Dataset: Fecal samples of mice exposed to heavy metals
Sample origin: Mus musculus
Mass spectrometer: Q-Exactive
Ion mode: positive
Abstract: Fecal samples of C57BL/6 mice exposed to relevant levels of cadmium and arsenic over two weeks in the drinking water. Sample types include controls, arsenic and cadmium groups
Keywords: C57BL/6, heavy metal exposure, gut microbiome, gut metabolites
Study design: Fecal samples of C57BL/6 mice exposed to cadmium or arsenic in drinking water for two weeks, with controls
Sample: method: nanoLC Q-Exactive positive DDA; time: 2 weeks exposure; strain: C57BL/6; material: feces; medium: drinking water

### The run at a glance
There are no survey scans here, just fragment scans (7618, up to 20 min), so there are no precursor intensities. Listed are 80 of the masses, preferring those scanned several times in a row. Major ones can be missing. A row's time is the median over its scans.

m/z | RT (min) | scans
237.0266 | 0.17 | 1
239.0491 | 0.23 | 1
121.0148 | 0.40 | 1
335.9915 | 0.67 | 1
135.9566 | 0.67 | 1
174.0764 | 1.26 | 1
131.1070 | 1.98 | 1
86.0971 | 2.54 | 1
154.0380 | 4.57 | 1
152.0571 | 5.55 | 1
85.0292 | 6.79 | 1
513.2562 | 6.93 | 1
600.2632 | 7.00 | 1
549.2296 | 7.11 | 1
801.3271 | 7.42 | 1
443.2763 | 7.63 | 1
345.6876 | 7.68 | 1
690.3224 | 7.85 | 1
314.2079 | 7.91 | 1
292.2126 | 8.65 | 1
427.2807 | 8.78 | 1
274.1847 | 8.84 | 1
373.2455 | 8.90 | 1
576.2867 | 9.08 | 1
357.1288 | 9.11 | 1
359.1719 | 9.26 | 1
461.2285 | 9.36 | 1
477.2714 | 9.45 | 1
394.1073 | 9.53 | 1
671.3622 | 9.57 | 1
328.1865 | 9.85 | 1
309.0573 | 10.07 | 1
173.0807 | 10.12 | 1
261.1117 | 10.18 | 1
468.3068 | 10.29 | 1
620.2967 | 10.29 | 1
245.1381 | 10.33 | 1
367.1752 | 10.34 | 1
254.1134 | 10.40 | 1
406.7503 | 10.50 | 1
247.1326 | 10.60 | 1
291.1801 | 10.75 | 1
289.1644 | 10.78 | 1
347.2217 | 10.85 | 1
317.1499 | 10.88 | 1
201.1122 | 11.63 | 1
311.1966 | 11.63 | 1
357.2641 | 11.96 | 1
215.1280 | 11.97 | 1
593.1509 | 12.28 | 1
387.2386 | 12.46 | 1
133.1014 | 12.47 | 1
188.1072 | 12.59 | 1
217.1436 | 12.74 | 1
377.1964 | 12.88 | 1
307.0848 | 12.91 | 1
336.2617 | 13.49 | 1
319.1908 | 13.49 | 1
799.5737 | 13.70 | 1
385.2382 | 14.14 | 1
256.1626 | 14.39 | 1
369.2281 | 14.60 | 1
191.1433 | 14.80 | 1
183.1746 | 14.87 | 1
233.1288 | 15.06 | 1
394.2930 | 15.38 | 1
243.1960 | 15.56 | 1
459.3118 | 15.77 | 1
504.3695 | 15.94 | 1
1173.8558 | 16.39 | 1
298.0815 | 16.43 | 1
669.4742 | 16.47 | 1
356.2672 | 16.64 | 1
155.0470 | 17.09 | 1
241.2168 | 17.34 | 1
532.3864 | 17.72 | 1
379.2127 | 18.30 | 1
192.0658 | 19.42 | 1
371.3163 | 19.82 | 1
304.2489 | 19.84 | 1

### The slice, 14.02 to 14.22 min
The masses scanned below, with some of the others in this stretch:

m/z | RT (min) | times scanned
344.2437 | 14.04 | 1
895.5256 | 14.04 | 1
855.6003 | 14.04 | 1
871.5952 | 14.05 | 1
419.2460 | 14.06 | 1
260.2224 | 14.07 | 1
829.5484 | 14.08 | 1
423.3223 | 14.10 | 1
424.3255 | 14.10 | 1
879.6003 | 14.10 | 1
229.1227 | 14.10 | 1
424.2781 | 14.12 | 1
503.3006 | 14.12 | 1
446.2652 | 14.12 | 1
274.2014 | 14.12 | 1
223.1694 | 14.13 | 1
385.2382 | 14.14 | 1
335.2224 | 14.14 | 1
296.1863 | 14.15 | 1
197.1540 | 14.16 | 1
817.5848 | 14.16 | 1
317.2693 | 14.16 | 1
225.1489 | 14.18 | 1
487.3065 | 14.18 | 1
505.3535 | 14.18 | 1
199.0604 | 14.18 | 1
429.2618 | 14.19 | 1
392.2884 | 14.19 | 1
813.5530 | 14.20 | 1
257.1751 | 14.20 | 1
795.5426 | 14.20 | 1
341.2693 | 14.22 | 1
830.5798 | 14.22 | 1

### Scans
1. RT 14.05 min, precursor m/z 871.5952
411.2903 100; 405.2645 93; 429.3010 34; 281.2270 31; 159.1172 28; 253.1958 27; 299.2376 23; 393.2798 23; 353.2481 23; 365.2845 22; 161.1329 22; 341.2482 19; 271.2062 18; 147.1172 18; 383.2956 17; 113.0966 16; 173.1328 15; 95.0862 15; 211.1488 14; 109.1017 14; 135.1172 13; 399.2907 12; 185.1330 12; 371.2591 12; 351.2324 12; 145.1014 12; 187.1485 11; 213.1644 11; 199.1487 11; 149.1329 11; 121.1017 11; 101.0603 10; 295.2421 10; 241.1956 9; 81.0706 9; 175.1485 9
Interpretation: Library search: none. Formula: undetermined. Small ions: 173.1328 C13H17+, 161.1329 C12H17+, 159.1172 C12H15+, 149.1329 C11H17+, 147.1172 C11H15+, 145.1014 C11H13+, 135.1172 C10H15+, 121.1017 C9H13+, 113.0966 C7H13O+, 109.1017 C8H13+, 101.0603 C5H9O2+, 95.0862 C7H11+, 81.0706 C6H9+.

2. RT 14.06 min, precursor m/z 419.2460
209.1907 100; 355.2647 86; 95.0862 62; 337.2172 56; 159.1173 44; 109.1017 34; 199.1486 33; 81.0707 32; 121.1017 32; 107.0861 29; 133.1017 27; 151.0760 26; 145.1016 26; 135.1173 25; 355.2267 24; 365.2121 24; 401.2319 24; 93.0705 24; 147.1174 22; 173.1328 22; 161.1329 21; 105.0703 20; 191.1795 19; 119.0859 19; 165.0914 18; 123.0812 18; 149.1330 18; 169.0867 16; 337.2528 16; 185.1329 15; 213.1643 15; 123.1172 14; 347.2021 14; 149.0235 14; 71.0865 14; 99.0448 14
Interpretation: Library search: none. Ranked ion formulas (unconfirmed): C24H36ClN2O2+ 0.20. Small ions: 173.1328 C13H17+, 161.1329 C12H17+, 159.1173 C12H15+, 149.1330 C11H17+, 147.1174 C11H15+, 145.1016 C11H13+, 135.1173 C10H15+, 133.1017 C10H13+, 123.1172 C9H15+, 123.0812 C8H11O+, 121.1017 C9H13+, 119.0859 C9H11+, 109.1017 C8H13+, 107.0861 C8H11+, 105.0703 C8H9+, 99.0448 C5H7O2+, 95.0862 C7H11+, 93.0705 C7H9+, 81.0707 C6H9+, 71.0865 C5H11+.

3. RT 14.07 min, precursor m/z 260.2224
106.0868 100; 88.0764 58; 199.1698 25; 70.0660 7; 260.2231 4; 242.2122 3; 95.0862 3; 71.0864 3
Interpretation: Likely N,N-bis(2-hydroxyethyl)decanamide, CCCCCCCCCC(=O)N(CCO)CCO (C14H29NO3, [M+H]+). Likely class: Fatty Acyls.
Assigned peaks: 260.2231 C14H30NO3+ precursor; 199.1698 C12H23O2+; 106.0868 C4H12NO2+ (piece *N(CCO)CCO); 88.0764 C4H10NO+; 70.0660 C4H8N+
Ranked candidates for C14H29NO3 [M+H]+: N,N-bis(2-hydroxyethyl)decanamide, CCCCCCCCCC(=O)N(CCO)CCO: 77%; something else: 23%

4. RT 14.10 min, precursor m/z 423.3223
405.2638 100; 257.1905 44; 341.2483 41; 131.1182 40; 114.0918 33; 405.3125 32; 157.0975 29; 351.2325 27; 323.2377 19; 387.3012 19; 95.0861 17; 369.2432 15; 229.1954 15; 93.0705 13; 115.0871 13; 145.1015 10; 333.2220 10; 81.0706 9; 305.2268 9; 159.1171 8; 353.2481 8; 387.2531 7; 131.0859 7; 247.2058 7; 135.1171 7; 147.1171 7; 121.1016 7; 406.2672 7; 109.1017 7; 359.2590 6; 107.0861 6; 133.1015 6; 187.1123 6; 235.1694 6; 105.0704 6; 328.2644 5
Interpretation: Ion C24H43N2O4+, likely [M+H]+ of C24H42N2O4; structure open. A better scan would help confirm this.
Assigned peaks: 405.3125 C24H41N2O3+; 387.3012 C24H39N2O2+; 359.2590 C23H35O3+; 341.2483 C23H33O2+; 328.2644 C22H34NO+; 323.2377 C23H31O+; 305.2268 C23H29+; 247.2058 C17H27O+; 235.1694 C15H23O2+; 229.1954 C17H25+; 187.1123 C13H15O+; 159.1171 C12H15+; 157.0975 C7H13N2O2+; 147.1171 C11H15+; 145.1015 C11H13+; 135.1171 C10H15+; 133.1015 C10H13+; 131.1182 C6H15N2O+; 131.0859 C10H11+; 121.1016 C9H13+; 115.0871 C5H11N2O+; 114.0918 C6H12NO+; 109.1017 C8H13+; 107.0861 C8H11+; 105.0704 C8H9+; 95.0861 C7H11+; 93.0705 C7H9+; 81.0706 C6H9+

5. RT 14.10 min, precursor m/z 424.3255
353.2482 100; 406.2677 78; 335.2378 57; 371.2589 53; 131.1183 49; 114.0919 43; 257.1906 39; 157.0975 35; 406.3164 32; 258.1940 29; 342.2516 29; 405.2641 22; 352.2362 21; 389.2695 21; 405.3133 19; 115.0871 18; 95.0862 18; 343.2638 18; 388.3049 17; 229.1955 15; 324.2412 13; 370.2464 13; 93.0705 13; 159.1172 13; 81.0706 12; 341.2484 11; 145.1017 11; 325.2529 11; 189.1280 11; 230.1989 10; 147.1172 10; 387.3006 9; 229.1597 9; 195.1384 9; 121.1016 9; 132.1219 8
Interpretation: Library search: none. Formula: undetermined. Neutral losses: H2O to 406.3164, 2 H2O to 388.3049. Small ions: 159.1172 C12H15+, 147.1172 C11H15+, 145.1017 C11H13+, 121.1016 C9H13+, 115.0871 C5H11N2O+, 114.0919 C6H12NO+, 95.0862 C7H11+, 93.0705 C7H9+, 81.0706 C6H9+.

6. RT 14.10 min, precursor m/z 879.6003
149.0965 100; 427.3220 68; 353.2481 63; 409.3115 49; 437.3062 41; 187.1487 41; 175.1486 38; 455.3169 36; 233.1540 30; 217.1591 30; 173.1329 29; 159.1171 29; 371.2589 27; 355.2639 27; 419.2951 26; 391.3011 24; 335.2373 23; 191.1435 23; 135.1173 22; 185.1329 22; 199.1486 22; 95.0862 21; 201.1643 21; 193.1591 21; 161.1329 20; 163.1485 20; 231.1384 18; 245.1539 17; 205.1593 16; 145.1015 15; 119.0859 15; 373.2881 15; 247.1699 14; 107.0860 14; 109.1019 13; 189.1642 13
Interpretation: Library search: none. Formula: undetermined. Small ions: 173.1329 C13H17+, 163.1485 C12H19+, 161.1329 C12H17+, 159.1171 C12H15+, 145.1015 C11H13+, 135.1173 C10H15+, 119.0859 C9H11+, 109.1019 C8H13+, 107.0860 C8H11+, 95.0862 C7H11+.

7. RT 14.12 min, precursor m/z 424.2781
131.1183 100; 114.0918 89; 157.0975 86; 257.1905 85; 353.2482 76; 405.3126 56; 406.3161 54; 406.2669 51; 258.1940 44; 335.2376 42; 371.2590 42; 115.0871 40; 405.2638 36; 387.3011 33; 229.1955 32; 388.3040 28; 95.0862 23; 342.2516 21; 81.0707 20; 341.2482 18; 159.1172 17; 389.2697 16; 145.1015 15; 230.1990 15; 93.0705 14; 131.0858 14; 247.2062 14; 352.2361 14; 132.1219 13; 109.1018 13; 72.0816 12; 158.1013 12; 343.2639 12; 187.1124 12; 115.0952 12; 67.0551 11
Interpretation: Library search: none. Formula: undetermined. Neutral losses: HCl to 388.3040. Small ions: 159.1172 C12H15+, 145.1015 C11H13+, 131.0858 C10H11+, 115.0871 C5H11N2O+, 114.0918 C6H12NO+, 109.1018 C8H13+, 95.0862 C7H11+, 93.0705 C7H9+, 81.0707 C6H9+, 72.0816 C4H10N+, 67.0551 C5H7+.

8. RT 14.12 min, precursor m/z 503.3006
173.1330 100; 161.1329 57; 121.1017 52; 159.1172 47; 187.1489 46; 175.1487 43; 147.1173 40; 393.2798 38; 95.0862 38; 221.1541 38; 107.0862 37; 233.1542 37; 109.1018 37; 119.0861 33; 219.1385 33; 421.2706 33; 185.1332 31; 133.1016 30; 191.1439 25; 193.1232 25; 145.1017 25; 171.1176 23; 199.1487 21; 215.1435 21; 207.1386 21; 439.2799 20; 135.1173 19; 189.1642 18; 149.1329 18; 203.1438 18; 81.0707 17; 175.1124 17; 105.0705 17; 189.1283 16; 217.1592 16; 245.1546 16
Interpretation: Ion C29H43O7+, likely [M+H]+ of C29H42O7; structure open.
Assigned peaks: 393.2798 C27H37O2+; 245.1546 C16H21O2+; 233.1542 C15H21O2+; 221.1541 C14H21O2+; 219.1385 C14H19O2+; 217.1592 C15H21O+; 215.1435 C15H19O+; 207.1386 C13H19O2+; 203.1438 C14H19O+; 199.1487 C15H19+; 193.1232 C12H17O2+; 191.1439 C13H19O+; 189.1642 C14H21+; 189.1283 C13H17O+; 187.1489 C14H19+; 185.1332 C14H17+; 175.1487 C13H19+; 175.1124 C12H15O+; 173.1330 C13H17+; 171.1176 C13H15+; 161.1329 C12H17+; 159.1172 C12H15+; 149.1329 C11H17+; 147.1173 C11H15+; 145.1017 C11H13+; 135.1173 C10H15+; 133.1016 C10H13+; 121.1017 C9H13+; 119.0861 C9H11+; 109.1018 C8H13+; 107.0862 C8H11+; 105.0705 C8H9+; 95.0862 C7H11+; 81.0707 C6H9+

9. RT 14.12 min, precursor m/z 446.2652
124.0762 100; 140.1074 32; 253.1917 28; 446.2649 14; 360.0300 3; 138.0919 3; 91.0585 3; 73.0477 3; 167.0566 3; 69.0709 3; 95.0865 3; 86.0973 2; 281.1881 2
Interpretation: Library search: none. Ranked ion formulas (unconfirmed): C24H36N3O5+ 0.28.

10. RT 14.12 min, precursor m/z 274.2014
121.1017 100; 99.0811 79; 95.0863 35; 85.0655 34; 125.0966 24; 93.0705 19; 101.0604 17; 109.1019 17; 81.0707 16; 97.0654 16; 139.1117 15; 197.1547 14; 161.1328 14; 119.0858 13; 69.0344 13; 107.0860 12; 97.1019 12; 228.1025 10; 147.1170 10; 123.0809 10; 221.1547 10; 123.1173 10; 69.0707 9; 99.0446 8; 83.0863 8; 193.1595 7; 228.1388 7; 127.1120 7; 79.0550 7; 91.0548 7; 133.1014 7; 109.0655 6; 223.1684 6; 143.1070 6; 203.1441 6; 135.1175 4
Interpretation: Ion C14H28NO4+, likely [M+NH4]+ of C14H24O4; structure open.
Assigned peaks: 221.1547 C14H21O2+; 203.1441 C14H19O+; 197.1547 C12H21O2+; 193.1595 C13H21O+; 161.1328 C12H17+; 147.1170 C11H15+; 143.1070 C8H15O2+; 139.1117 C9H15O+; 133.1014 C10H13+; 127.1120 C8H15O+; 125.0966 C8H13O+; 123.1173 C9H15+; 123.0809 C8H11O+; 121.1017 C9H13+; 119.0858 C9H11+; 109.1019 C8H13+; 109.0655 C7H9O+; 107.0860 C8H11+; 101.0604 C5H9O2+; 99.0811 C6H11O+; 99.0446 C5H7O2+; 97.1019 C7H13+; 97.0654 C6H9O+; 95.0863 C7H11+; 93.0705 C7H9+; 91.0548 C7H7+; 85.0655 C5H9O+; 83.0863 C6H11+; 81.0707 C6H9+; 79.0550 C6H7+; 69.0707 C5H9+; 69.0344 C4H5O+

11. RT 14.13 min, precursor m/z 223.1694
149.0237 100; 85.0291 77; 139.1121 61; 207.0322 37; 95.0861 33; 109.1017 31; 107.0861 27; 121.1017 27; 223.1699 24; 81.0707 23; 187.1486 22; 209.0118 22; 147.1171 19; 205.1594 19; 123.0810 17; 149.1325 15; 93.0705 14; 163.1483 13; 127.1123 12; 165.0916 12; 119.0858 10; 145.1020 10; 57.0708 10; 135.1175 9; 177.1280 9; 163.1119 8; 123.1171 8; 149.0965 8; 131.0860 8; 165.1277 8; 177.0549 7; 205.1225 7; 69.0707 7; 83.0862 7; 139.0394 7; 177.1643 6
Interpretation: Ion C14H23O2+, likely [M+H]+ of C14H22O2; structure open.
Assigned peaks: 223.1699 C14H23O2+ precursor; 205.1594 C14H21O+; 187.1486 C14H19+; 177.1643 C13H21+; 177.1280 C12H17O+; 165.1277 C11H17O+; 165.0916 C10H13O2+; 163.1483 C12H19+; 163.1119 C11H15O+; 149.1325 C11H17+; 149.0965 C10H13O+; 147.1171 C11H15+; 145.1020 C11H13+; 139.1121 C9H15O+; 135.1175 C10H15+; 127.1123 C8H15O+; 123.1171 C9H15+; 123.0810 C8H11O+; 121.1017 C9H13+; 119.0858 C9H11+; 109.1017 C8H13+; 107.0861 C8H11+; 95.0861 C7H11+; 93.0705 C7H9+; 85.0291 C4H5O2+; 83.0862 C6H11+; 81.0707 C6H9+; 69.0707 C5H9+; 57.0708 C4H9+

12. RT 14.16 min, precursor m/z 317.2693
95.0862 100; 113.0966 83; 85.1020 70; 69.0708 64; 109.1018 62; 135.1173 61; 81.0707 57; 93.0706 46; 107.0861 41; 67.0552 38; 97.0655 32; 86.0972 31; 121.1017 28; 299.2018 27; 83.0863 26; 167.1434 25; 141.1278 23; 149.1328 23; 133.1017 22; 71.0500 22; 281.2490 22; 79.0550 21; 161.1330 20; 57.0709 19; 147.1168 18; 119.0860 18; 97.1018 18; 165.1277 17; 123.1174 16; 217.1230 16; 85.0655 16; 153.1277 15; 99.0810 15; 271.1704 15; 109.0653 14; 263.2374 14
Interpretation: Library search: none. Formula: undetermined. Neutral losses: 2 H2O to 281.2490, 3 H2O to 263.2374. Small ions: 113.0966 C7H13O+, 109.1018 C8H13+, 109.0653 C7H9O+, 107.0861 C8H11+, 99.0810 C6H11O+, 97.1018 C7H13+, 97.0655 C6H9O+, 95.0862 C7H11+, 93.0706 C7H9+, 86.0972 C5H12N+, 85.1020 C6H13+, 85.0655 C5H9O+, 83.0863 C6H11+, 81.0707 C6H9+, 79.0550 C6H7+, 71.0500 C4H7O+, 69.0708 C5H9+, 67.0552 C5H7+, 57.0709 C4H9+.

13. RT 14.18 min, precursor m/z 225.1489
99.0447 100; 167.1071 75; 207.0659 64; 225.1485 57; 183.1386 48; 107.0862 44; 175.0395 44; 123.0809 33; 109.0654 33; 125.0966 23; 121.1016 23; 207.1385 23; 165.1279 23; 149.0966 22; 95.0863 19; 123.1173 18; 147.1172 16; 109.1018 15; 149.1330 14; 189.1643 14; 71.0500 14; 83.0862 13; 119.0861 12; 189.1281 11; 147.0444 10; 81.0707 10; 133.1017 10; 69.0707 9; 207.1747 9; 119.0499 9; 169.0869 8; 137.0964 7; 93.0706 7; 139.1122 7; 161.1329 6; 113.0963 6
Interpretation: Ion C13H21O3+, likely [M+H]+ of C13H20O3; structure open.
Assigned peaks: 225.1485 C13H21O3+ precursor; 207.1385 C13H19O2+; 189.1281 C13H17O+; 183.1386 C11H19O2+; 169.0869 C9H13O3+; 167.1071 C10H15O2+; 165.1279 C11H17O+; 161.1329 C12H17+; 149.1330 C11H17+; 149.0966 C10H13O+; 147.1172 C11H15+; 139.1122 C9H15O+; 137.0964 C9H13O+; 133.1017 C10H13+; 125.0966 C8H13O+; 123.1173 C9H15+; 123.0809 C8H11O+; 121.1016 C9H13+; 119.0861 C9H11+; 119.0499 C8H7O+; 113.0963 C7H13O+; 109.1018 C8H13+; 109.0654 C7H9O+; 107.0862 C8H11+; 99.0447 C5H7O2+; 95.0863 C7H11+; 93.0706 C7H9+; 83.0862 C6H11+; 81.0707 C6H9+; 71.0500 C4H7O+; 69.0707 C5H9+

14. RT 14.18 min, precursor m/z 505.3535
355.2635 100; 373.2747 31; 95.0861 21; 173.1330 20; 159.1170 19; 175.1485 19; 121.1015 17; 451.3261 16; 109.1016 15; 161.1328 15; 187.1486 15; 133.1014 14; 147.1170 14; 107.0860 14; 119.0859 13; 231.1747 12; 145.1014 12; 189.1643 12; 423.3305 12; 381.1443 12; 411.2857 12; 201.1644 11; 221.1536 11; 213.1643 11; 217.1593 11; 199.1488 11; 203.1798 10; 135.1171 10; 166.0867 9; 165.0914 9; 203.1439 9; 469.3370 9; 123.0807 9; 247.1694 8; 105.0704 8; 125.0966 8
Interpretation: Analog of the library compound (CC(CCC(=O)OCC=CCO)C1CCC2C3C(O)C(O)C4CC(O)CCC4(C)C3CCC12C); mass difference +26.0157, +C2H2. Formula C30H48O6, [M+H]+. Treat the relationship as a lead only.
Assigned peaks: 373.2747 C24H37O3+; 355.2635 C24H35O2+; 221.1536 C14H21O2+; 217.1593 C15H21O+; 213.1643 C16H21+; 203.1439 C14H19O+; 201.1644 C15H21+; 199.1488 C15H19+; 187.1486 C14H19+; 175.1485 C13H19+; 173.1330 C13H17+; 161.1328 C12H17+; 159.1170 C12H15+; 147.1170 C11H15+; 145.1014 C11H13+; 135.1171 C10H15+; 133.1014 C10H13+; 121.1015 C9H13+; 119.0859 C9H11+; 109.1016 C8H13+; 107.0860 C8H11+; 105.0704 C8H9+; 95.0861 C7H11+

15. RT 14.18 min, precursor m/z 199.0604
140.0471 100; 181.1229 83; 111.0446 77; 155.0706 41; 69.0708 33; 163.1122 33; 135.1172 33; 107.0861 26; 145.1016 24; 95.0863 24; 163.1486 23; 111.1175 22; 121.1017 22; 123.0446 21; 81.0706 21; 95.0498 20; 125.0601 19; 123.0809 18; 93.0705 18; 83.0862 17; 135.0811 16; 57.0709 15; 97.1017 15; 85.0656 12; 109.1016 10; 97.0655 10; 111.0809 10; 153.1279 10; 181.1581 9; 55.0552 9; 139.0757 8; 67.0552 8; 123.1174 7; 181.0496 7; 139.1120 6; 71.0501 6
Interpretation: Ion C9H11O5+, likely [M+H]+ of C9H10O5; structure open. Likely class: Benzene and substituted derivatives.
Assigned peaks: 181.0496 C9H9O4+; 155.0706 C8H11O3+; 140.0471 C7H8O3+•; 125.0601 C7H9O2+; 123.0446 C7H7O2+; 111.0809 C7H11O+; 111.0446 C6H7O2+; 97.0655 C6H9O+; 95.0498 C6H7O+; 93.0705 C7H9+; 85.0656 C5H9O+; 83.0862 C6H11+; 81.0706 C6H9+; 71.0501 C4H7O+; 69.0708 C5H9+; 67.0552 C5H7+; 55.0552 C4H7+
Ranked candidates for C9H10O5 [M+H]+: Syringic acid, COc1cc(C(=O)O)cc(OC)c1O: 11%; 3-Hydroxy-4,5-dimethoxybenzoic acid, COc1cc(C(=O)O)cc(O)c1OC: 8%; something else: 81%

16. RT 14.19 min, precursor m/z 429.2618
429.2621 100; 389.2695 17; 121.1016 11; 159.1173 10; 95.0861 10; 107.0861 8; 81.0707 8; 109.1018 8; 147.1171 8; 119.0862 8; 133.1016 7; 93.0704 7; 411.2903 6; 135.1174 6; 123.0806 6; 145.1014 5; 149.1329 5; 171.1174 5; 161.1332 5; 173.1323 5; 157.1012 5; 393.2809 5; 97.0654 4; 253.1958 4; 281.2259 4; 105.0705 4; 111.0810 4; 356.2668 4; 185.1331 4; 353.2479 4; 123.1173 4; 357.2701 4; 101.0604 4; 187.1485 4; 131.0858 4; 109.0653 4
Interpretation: Ion C24H38NaO5+, likely [M+Na]+ of C24H38O5; structure open.
Assigned peaks: 429.2621 C24H38NaO5+ precursor; 253.1958 C19H25+; 187.1485 C14H19+; 185.1331 C14H17+; 173.1323 C13H17+; 171.1174 C13H15+; 161.1332 C12H17+; 159.1173 C12H15+; 157.1012 C12H13+; 149.1329 C11H17+; 147.1171 C11H15+; 145.1014 C11H13+; 135.1174 C10H15+; 133.1016 C10H13+; 131.0858 C10H11+; 123.1173 C9H15+; 123.0806 C8H11O+; 121.1016 C9H13+; 119.0862 C9H11+; 111.0810 C7H11O+; 109.1018 C8H13+; 109.0653 C7H9O+; 107.0861 C8H11+; 105.0705 C8H9+; 101.0604 C5H9O2+; 97.0654 C6H9O+; 95.0861 C7H11+; 93.0704 C7H9+; 81.0707 C6H9+

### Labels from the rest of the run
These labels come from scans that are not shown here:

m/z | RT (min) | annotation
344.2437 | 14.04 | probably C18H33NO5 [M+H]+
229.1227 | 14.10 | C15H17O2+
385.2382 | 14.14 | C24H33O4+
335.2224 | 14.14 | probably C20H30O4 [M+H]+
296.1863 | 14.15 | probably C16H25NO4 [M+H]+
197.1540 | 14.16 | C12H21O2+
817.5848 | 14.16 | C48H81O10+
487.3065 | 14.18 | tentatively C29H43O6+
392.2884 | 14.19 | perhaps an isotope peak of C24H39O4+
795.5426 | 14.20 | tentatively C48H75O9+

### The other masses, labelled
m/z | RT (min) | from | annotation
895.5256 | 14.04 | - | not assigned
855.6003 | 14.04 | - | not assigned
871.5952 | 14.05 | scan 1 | not assigned
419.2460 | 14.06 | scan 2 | not assigned
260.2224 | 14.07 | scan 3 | likely N,N-bis(2-hydroxyethyl)decanamide, C14H29NO3 [M+H]+, usually a lab contaminant
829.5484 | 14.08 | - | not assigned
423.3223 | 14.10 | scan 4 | probably C24H42N2O4 [M+H]+
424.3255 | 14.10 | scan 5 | not assigned
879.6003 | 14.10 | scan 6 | not assigned
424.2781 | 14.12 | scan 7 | not assigned
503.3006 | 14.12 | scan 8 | probably C29H42O7 [M+H]+
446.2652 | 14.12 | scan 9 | not assigned
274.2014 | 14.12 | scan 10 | probably C14H24O4 [M+NH4]+
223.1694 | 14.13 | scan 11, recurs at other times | probably C14H22O2 [M+H]+ (perhaps background, or a peak's tail)
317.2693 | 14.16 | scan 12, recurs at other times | not assigned (perhaps background, or a peak's tail)
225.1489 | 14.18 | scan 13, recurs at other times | probably C13H20O3 [M+H]+ (perhaps background, or a peak's tail)
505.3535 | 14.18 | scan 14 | probably C30H48O6 [M+H]+
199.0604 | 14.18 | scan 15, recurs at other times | probably C9H10O5 [M+H]+ (perhaps background, or a peak's tail)
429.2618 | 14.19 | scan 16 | probably C24H38O5 [M+Na]+
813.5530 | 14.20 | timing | probably [2M+H]+ of the molecule that gives 429.2618 (C24H38O5)
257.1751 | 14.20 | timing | probably [M+H]+ of the molecule that gives 274.2014 (C14H24O4)
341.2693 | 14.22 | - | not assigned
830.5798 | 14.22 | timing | probably [2M+NH4]+ of the molecule that gives 429.2618 (C24H38O5)

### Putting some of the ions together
- At 14.12 min, 2 masses probably come from one molecule, C14H24O4: 274.2014 [M+NH4]+ and 257.1751 [M+H]+.
- At 14.19 min, 3 masses probably come from one molecule, C24H38O5: 429.2618 [M+Na]+, 813.5530 [2M+H]+ and 830.5798 [2M+NH4]+.